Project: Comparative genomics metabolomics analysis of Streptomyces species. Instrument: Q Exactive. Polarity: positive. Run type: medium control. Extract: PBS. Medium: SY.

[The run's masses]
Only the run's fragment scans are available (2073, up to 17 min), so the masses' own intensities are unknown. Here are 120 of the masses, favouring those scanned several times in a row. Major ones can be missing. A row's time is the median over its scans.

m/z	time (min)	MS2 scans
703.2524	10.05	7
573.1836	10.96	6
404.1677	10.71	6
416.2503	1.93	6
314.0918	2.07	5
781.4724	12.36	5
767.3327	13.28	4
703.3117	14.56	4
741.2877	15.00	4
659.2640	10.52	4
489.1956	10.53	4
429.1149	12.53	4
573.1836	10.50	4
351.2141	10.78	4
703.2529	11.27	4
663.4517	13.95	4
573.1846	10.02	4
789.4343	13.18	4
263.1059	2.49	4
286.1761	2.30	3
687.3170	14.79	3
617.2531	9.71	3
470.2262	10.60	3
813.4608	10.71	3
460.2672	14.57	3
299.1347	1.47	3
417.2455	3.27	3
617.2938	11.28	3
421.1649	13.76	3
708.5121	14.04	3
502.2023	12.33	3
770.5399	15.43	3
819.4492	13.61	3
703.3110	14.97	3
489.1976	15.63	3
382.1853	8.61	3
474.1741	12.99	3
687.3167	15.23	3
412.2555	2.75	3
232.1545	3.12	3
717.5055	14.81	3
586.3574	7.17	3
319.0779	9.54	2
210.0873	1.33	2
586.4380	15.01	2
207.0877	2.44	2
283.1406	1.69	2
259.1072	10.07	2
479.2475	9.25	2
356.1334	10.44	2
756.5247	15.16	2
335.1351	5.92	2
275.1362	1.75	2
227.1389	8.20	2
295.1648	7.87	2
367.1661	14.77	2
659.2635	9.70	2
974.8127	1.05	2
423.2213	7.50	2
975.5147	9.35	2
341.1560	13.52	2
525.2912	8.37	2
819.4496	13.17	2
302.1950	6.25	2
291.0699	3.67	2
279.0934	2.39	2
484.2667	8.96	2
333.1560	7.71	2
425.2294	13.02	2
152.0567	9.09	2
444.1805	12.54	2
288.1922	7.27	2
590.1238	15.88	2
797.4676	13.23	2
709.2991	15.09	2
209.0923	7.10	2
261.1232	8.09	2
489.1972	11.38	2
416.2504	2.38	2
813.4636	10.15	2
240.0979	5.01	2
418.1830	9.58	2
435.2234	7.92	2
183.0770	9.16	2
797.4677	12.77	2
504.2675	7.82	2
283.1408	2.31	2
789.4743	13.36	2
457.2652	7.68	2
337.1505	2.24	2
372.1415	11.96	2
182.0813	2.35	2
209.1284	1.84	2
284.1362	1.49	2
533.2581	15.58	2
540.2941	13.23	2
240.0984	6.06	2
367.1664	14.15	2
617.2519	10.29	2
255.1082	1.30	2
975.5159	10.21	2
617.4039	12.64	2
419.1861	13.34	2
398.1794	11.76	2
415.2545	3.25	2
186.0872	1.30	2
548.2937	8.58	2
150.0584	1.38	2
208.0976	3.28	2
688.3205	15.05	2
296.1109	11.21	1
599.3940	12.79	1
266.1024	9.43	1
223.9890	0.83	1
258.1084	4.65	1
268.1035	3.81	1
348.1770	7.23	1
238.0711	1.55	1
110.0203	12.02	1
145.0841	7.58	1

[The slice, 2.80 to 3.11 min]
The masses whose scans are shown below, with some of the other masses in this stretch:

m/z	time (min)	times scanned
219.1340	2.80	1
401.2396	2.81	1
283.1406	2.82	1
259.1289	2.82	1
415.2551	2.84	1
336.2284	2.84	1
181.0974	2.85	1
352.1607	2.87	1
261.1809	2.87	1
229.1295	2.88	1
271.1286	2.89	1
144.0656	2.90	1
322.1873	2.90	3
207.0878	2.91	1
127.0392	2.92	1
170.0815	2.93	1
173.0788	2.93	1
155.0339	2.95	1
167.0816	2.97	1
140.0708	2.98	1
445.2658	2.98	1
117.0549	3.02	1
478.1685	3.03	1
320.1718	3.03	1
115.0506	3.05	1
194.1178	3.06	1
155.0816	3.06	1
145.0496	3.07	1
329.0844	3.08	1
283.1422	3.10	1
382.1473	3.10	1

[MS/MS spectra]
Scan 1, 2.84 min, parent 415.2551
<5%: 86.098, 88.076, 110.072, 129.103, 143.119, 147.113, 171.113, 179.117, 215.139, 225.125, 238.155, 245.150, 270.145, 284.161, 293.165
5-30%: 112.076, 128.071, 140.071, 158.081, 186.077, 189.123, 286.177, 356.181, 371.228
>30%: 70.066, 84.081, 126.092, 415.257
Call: Tentative composition C19H35N4O6+.
Fragment ions:
- m/z 415.257 C19H35N4O6+ precursor
- m/z 371.228 C17H31N4O5+ (C2H4O lost)
- m/z 286.177 C13H24N3O4+
- m/z 238.155 C12H20N3O2+
- m/z 189.123 C8H17N2O3+
- m/z 186.077 C8H12NO4+
- m/z 158.081 C7H12NO3+
- m/z 140.071 C7H10NO2+
- m/z 129.103 C6H13N2O+
- m/z 128.071 C6H10NO2+
- m/z 126.092 C7H12NO+
- m/z 112.076 C6H10NO+
- m/z 110.072 C5H8N3+
- m/z 84.081 C5H10N+
- m/z 70.066 C4H8N+

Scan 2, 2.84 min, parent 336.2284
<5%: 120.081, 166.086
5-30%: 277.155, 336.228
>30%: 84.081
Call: Ion C18H30N3O3+, likely [M]+ of C18H30N3O3; structure open.
Fragment ions:
- m/z 336.228 C18H30N3O3+ precursor
- m/z 277.155 C15H21N2O3+ (C3H9N lost)
- m/z 84.081 C5H10N+
Chance of each structure for C18H30N3O3 [M]+:
- C[N+](C)(C)CCCCC(N)C(=O)NC(Cc1ccccc1)C(=O)O (in silico), p=0.21
- something else, p=0.79

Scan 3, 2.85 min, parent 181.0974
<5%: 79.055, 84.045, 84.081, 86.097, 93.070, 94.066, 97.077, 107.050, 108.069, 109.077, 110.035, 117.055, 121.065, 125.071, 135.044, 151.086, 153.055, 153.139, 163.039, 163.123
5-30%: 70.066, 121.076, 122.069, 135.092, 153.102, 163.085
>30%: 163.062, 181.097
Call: Tentative composition C9H13N2O2+.

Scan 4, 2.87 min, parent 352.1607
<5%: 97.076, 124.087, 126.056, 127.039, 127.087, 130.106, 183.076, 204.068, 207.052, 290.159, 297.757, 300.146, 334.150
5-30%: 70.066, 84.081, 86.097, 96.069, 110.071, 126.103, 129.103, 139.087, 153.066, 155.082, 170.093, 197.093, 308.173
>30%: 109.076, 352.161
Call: Tentative formulas, best first: C15H22N5O5+ 0.39. Fragments with one fitting formula: 170.093 C7H12N3O2+, 155.082 C7H11N2O2+, 153.066 C7H9N2O2+, 139.087 C7H11N2O+, 129.103 C6H13N2O+, 127.087 C6H11N2O+, 127.039 C6H7O3+, 126.103 C6H12N3+, 126.056 C6H8NO2+, 124.087 C6H10N3+, 110.071 C5H8N3+, 109.076 C6H9N2+, 97.076 C5H9N2+, 86.097 C5H12N+, 84.081 C5H10N+, 70.066 C4H8N+.

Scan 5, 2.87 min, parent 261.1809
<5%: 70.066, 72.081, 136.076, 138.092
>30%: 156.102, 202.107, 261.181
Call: Composition C12H25N2O4+; not identified further.
Fragment ions:
- m/z 261.181 C12H25N2O4+ precursor
- m/z 202.107 C9H16NO4+ (C3H9N lost)
- m/z 156.102 C8H14NO2+

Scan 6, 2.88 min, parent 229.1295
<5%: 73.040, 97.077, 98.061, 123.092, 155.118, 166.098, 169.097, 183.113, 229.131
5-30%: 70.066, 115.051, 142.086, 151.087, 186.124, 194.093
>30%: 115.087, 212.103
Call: Ion C9H17N4O3+, likely [M+H]+ of C9H16N4O3; structure open.
Fragment ions:
- m/z 229.131 C9H17N4O3+ precursor
- m/z 212.103 C9H14N3O3+ (NH3 lost)
- m/z 194.093 C9H12N3O2+ (H2O + NH3 lost)
- m/z 186.124 C8H16N3O2+ (HNCO lost)
- m/z 151.087 C8H11N2O+ (CH6N2O2 lost)
- m/z 142.086 C7H12NO2+ (C2H5N3O lost)
- m/z 115.087 C5H11N2O+
- m/z 115.051 C4H7N2O2+
- m/z 70.066 C4H8N+

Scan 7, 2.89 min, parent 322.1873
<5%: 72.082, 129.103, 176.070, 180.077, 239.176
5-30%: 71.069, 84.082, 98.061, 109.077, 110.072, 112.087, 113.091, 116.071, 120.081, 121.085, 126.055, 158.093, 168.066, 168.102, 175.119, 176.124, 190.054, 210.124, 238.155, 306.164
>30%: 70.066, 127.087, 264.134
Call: Tentative composition C15H24N5O3+.
Fragment ions:
- m/z 264.134 C13H18N3O3+ (C2H6N2 lost)
- m/z 239.176 C13H23N2O2+ (C2HN3O lost)
- m/z 238.155 C12H20N3O2+ (C3H4N2O lost)
- m/z 210.124 C10H16N3O2+
- m/z 180.077 C8H10N3O2+
- m/z 175.119 C6H15N4O2+
- m/z 168.102 C9H14NO2+
- m/z 168.066 C8H10NO3+
- m/z 158.093 C6H12N3O2+
- m/z 129.103 C6H13N2O+
- m/z 127.087 C6H11N2O+
- m/z 126.055 C6H8NO2+
- m/z 120.081 C8H10N+
- m/z 116.071 C5H10NO2+
- m/z 112.087 C5H10N3+
- m/z 110.072 C5H8N3+
- m/z 109.077 C6H9N2+
- m/z 98.061 C5H8NO+
- m/z 84.082 C5H10N+
- m/z 72.082 C4H10N+
- m/z 70.066 C4H8N+

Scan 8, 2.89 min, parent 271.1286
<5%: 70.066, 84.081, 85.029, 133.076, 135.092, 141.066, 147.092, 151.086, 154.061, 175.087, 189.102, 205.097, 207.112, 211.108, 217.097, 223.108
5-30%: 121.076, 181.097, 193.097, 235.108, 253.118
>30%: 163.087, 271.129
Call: Ion C12H19N2O5+, likely [M+H]+ of C12H18N2O5; structure open.
Fragment ions:
- m/z 271.129 C12H19N2O5+ precursor
- m/z 253.118 C12H17N2O4+ (H2O lost)
- m/z 235.108 C12H15N2O3+ (2 H2O lost)
- m/z 217.097 C12H13N2O2+ (3 H2O lost)
- m/z 211.108 C10H15N2O3+ (C2H4O2 lost)
- m/z 193.097 C10H13N2O2+ (C2H6O3 lost)
- m/z 181.097 C9H13N2O2+ (C3H6O3 lost)
- m/z 175.087 C10H11N2O+
- m/z 163.087 C9H11N2O+
- m/z 151.086 C8H11N2O+
- m/z 147.092 C9H11N2+
- m/z 141.066 C6H9N2O2+
- m/z 121.076 C7H9N2+
- m/z 70.066 C4H8N+
Chance of each structure for C12H18N2O5 [M+H]+:
- OCC(O)C=Cc1cnc(CC(O)C(O)CO)cn1, p=0.18
- something else, p=0.82

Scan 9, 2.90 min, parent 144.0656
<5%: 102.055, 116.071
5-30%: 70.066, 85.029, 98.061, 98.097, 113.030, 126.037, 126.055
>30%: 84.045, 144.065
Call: Composition C6H10NO3+; not identified further.
Fragment ions:
- m/z 144.065 C6H10NO3+ precursor
- m/z 126.055 C6H8NO2+ (H2O lost)
- m/z 116.071 C5H10NO2+ (CO lost)
- m/z 98.061 C5H8NO+ (CH2O2 lost)
- m/z 85.029 C4H5O2+ (C2H5NO lost)
- m/z 84.045 C4H6NO+ (C2H4O2 lost)
- m/z 70.066 C4H8N+ (C2H2O3 lost)

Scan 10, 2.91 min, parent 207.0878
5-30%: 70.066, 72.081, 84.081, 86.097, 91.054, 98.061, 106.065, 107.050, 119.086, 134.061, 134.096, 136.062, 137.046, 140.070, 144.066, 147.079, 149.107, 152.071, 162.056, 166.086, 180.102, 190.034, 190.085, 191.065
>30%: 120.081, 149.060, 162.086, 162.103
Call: Fragments with one fitting formula: 152.071 C8H10NO2+, 144.066 C6H10NO3+, 137.046 C5H5N4O+, 136.062 C5H6N5+, 134.096 C9H12N+, 106.065 C7H8N+, 98.061 C5H8NO+, 91.054 C7H7+, 86.097 C5H12N+, 84.081 C5H10N+, 72.081 C4H10N+, 70.066 C4H8N+.

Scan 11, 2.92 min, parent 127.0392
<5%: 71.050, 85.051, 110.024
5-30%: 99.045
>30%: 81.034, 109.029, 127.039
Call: Composition C6H7O3+; not identified further. May be an in-source fragment.
Fragment ions:
- m/z 127.039 C6H7O3+ precursor
- m/z 109.029 C6H5O2+ (H2O lost)
- m/z 99.045 C5H7O2+ (CO lost)
- m/z 81.034 C5H5O+ (CH2O2 lost)

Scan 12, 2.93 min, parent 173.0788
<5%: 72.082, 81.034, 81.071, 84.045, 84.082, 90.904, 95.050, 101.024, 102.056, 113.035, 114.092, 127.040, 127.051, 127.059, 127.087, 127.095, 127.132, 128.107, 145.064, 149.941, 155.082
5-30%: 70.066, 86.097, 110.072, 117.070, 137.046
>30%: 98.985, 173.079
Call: Fragments with one fitting formula: 127.087 C6H11N2O+, 127.051 C5H7N2O2+, 127.040 C6H7O3+, 113.035 C4H5N2O2+, 110.072 C5H8N3+, 102.056 C4H8NO2+, 101.024 C4H5O3+, 70.066 C4H8N+.

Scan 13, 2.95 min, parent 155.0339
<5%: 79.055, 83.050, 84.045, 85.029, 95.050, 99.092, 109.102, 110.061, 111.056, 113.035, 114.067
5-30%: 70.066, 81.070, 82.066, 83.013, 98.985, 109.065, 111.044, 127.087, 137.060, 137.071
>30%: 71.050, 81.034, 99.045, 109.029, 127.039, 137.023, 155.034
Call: Mass differences fit H2O to 137.023, CO to 127.039, CH2O2 to 109.029, C2H2O3 to 81.034. Fragments with one fitting formula: 127.039 C6H7O3+, 111.044 C6H7O2+, 109.029 C6H5O2+, 99.045 C5H7O2+, 83.013 C4H3O2+, 81.034 C5H5O+, 71.050 C4H7O+.

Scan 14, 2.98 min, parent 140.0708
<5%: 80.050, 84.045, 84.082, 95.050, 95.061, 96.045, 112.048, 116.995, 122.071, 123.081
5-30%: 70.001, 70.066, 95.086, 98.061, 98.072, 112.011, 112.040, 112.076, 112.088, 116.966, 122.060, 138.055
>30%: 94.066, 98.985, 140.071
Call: Composition C7H10NO2+; not identified further.
Fragment ions:
- m/z 140.071 C7H10NO2+ precursor
- m/z 122.060 C7H8NO+ (H2O lost)
- m/z 112.076 C6H10NO+ (CO lost)
- m/z 112.040 C5H6NO2+ (C2H4 lost)
- m/z 98.061 C5H8NO+ (C2H2O lost)
- m/z 94.066 C6H8N+ (CH2O2 lost)
- m/z 70.066 C4H8N+ (C3H2O2 lost)

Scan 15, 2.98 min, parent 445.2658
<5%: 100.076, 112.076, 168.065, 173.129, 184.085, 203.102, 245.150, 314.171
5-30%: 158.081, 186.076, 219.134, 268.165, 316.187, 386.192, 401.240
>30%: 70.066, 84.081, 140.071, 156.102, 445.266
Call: Tentative composition C20H37N4O7+.
Fragment ions:
- m/z 445.266 C20H37N4O7+ precursor
- m/z 401.240 C18H33N4O6+ (C2H4O lost)
- m/z 386.192 C17H28N3O7+ (C3H9N lost)
- m/z 316.187 C14H26N3O5+
- m/z 268.165 C13H22N3O3+
- m/z 245.150 C11H21N2O4+
- m/z 219.134 C9H19N2O4+
- m/z 186.076 C8H12NO4+
- m/z 158.081 C7H12NO3+
- m/z 156.102 C8H14NO2+
- m/z 140.071 C7H10NO2+
- m/z 112.076 C6H10NO+
- m/z 84.081 C5H10N+
- m/z 70.066 C4H8N+

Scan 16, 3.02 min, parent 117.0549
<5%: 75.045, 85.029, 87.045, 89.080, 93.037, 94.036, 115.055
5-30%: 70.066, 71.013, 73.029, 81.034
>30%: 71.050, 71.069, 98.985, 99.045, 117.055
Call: Mass differences fit H2O to 99.045, 2 H2O to 81.034, CH2O2 to 71.050. Fragments with one fitting formula: 99.045 C5H7O2+, 73.029 C3H5O2+, 71.050 C4H7O+, 71.013 C3H3O2+.

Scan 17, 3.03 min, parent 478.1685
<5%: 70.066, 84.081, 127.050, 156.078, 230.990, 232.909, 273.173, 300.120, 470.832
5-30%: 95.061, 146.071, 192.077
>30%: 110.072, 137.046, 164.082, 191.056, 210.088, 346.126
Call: Mass differences fit C5H8O4 to 346.126. Fragments with one fitting formula: 146.071 C8H8N3+, 137.046 C5H5N4O+, 110.072 C5H8N3+, 95.061 C5H7N2+.

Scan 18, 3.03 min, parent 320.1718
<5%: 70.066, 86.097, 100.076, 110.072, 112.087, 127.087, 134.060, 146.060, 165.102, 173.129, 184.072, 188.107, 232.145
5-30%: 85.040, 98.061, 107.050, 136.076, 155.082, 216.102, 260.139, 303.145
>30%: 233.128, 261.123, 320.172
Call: Ion C15H22N5O3+, likely [M+H]+ of C15H21N5O3; structure open.
Fragment ions:
- m/z 320.172 C15H22N5O3+ precursor
- m/z 303.145 C15H19N4O3+ (NH3 lost)
- m/z 261.123 C14H17N2O3+ (CH5N3 lost)
- m/z 260.139 C14H18N3O2+ (CH4N2O lost)
- m/z 233.128 C13H17N2O2+ (C2H5N3O lost)
- m/z 216.102 C13H14NO2+
- m/z 188.107 C12H14NO+
- m/z 173.129 C8H17N2O2+
- m/z 155.082 C7H11N2O2+
- m/z 146.060 C9H8NO+
- m/z 136.076 C8H10NO+
- m/z 134.060 C8H8NO+
- m/z 107.050 C7H7O+
- m/z 98.061 C5H8NO+
- m/z 85.040 C3H5N2O+
- m/z 70.066 C4H8N+
Chance of each structure for C15H21N5O3 [M+H]+:
- N=C(N)NCCCC1NC(=O)C(Cc2ccc(O)cc2)NC1=O, p=0.50
- something else, p=0.50

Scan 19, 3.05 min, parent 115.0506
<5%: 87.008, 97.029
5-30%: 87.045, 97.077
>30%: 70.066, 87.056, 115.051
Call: Ion C4H7N2O2+, likely [M+H]+ of C4H6N2O2; structure open.

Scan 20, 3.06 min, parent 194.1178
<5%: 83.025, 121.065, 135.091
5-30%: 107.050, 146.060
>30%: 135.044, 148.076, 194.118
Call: Ion C11H16NO2+, likely [M+H]+ of C11H15NO2; structure open.
Fragment ions:
- m/z 194.118 C11H16NO2+ precursor
- m/z 148.076 C9H10NO+ (C2H6O lost)
- m/z 146.060 C9H8NO+
- m/z 135.044 C8H7O2+ (C3H9N lost)
- m/z 107.050 C7H7O+ (C4H9NO lost)
Chance of each structure for C11H15NO2 [M+H]+:
- 2-phenyl-2-(propylamino)acetic acid, CCCNC(C(=O)O)c1ccccc1, p=0.13
- something else, p=0.87

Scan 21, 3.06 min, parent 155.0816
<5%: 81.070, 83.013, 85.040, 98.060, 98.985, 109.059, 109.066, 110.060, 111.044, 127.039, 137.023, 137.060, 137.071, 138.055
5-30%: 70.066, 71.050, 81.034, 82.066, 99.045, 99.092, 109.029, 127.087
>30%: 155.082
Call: Composition C7H11N2O2+; not identified further. Likely class: Carboxylic acids and derivatives.
Fragment ions:
- m/z 155.082 C7H11N2O2+ precursor
- m/z 127.087 C6H11N2O+ (CO lost)
- m/z 109.029 C6H5O2+ (CH6N2 lost)
- m/z 99.092 C5H11N2+ (C2O2 lost)
- m/z 99.045 C5H7O2+ (C2H4N2 lost)
- m/z 98.060 C5H8NO+ (C2H3NO lost)
- m/z 85.040 C3H5N2O+ (C4H6O lost)
- m/z 82.066 C5H8N+ (C2H3NO2 lost)
- m/z 81.034 C5H5O+ (C2H6N2O lost)
- m/z 71.050 C4H7O+ (C3H4N2O lost)
- m/z 70.066 C4H8N+ (C3H3NO2 lost)

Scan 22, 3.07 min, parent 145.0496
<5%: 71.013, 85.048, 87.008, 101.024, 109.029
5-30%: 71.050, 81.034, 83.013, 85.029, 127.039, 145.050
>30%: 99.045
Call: Composition C6H9O4+; not identified further.
Fragment ions:
- m/z 145.050 C6H9O4+ precursor
- m/z 127.039 C6H7O3+ (H2O lost)
- m/z 99.045 C5H7O2+ (CH2O2 lost)
- m/z 85.029 C4H5O2+ (C2H4O2 lost)
- m/z 83.013 C4H3O2+ (C2H6O2 lost)
- m/z 81.034 C5H5O+ (CH2O2 + H2O lost)
- m/z 71.050 C4H7O+ (C2H2O3 lost)

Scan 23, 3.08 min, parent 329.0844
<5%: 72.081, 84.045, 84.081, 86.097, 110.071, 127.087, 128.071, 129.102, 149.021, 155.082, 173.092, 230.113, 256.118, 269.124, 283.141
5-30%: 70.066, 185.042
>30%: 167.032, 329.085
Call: Mass differences fit C6H10O5 to 167.032. Fragments with one fitting formula: 173.092 C7H13N2O3+, 155.082 C7H11N2O2+, 127.087 C6H11N2O+, 84.081 C5H10N+, 70.066 C4H8N+.

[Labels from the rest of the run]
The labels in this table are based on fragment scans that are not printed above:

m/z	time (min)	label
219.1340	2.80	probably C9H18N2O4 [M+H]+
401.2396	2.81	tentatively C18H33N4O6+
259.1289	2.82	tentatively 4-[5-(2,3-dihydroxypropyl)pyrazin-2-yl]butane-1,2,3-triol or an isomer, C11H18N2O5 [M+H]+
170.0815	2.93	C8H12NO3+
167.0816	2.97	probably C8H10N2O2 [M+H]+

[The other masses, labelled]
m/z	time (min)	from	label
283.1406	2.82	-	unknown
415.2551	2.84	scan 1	tentatively C19H35N4O6+
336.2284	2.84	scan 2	probably C18H30N3O3 [M]+
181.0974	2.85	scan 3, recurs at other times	tentatively C9H13N2O2+ (perhaps background, or a peak's tail)
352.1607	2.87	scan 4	unknown
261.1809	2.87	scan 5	C12H25N2O4+
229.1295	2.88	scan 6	probably C9H16N4O3 [M+H]+
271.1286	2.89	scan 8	probably C12H18N2O5 [M+H]+
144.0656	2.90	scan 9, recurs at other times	C6H10NO3+ (perhaps background, or a peak's tail)
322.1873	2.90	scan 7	tentatively C15H24N5O3+
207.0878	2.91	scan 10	unknown
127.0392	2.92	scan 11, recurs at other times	C6H7O3+ (perhaps background, or a peak's tail)
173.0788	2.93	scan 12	unknown
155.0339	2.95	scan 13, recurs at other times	unknown (perhaps background, or a peak's tail)
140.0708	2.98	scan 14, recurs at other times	C7H10NO2+ (perhaps background, or a peak's tail)
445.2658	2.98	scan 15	tentatively C20H37N4O7+
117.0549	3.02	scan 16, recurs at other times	unknown (perhaps background, or a peak's tail)
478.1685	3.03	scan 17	unknown
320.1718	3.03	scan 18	probably C15H21N5O3 [M+H]+
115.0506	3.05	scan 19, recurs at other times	probably C4H6N2O2 [M+H]+ (perhaps background, or a peak's tail)
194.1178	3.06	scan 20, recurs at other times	probably C11H15NO2 [M+H]+ (perhaps background, or a peak's tail)
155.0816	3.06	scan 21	C7H11N2O2+
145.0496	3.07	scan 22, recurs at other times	C6H9O4+ (perhaps background, or a peak's tail)
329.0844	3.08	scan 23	unknown
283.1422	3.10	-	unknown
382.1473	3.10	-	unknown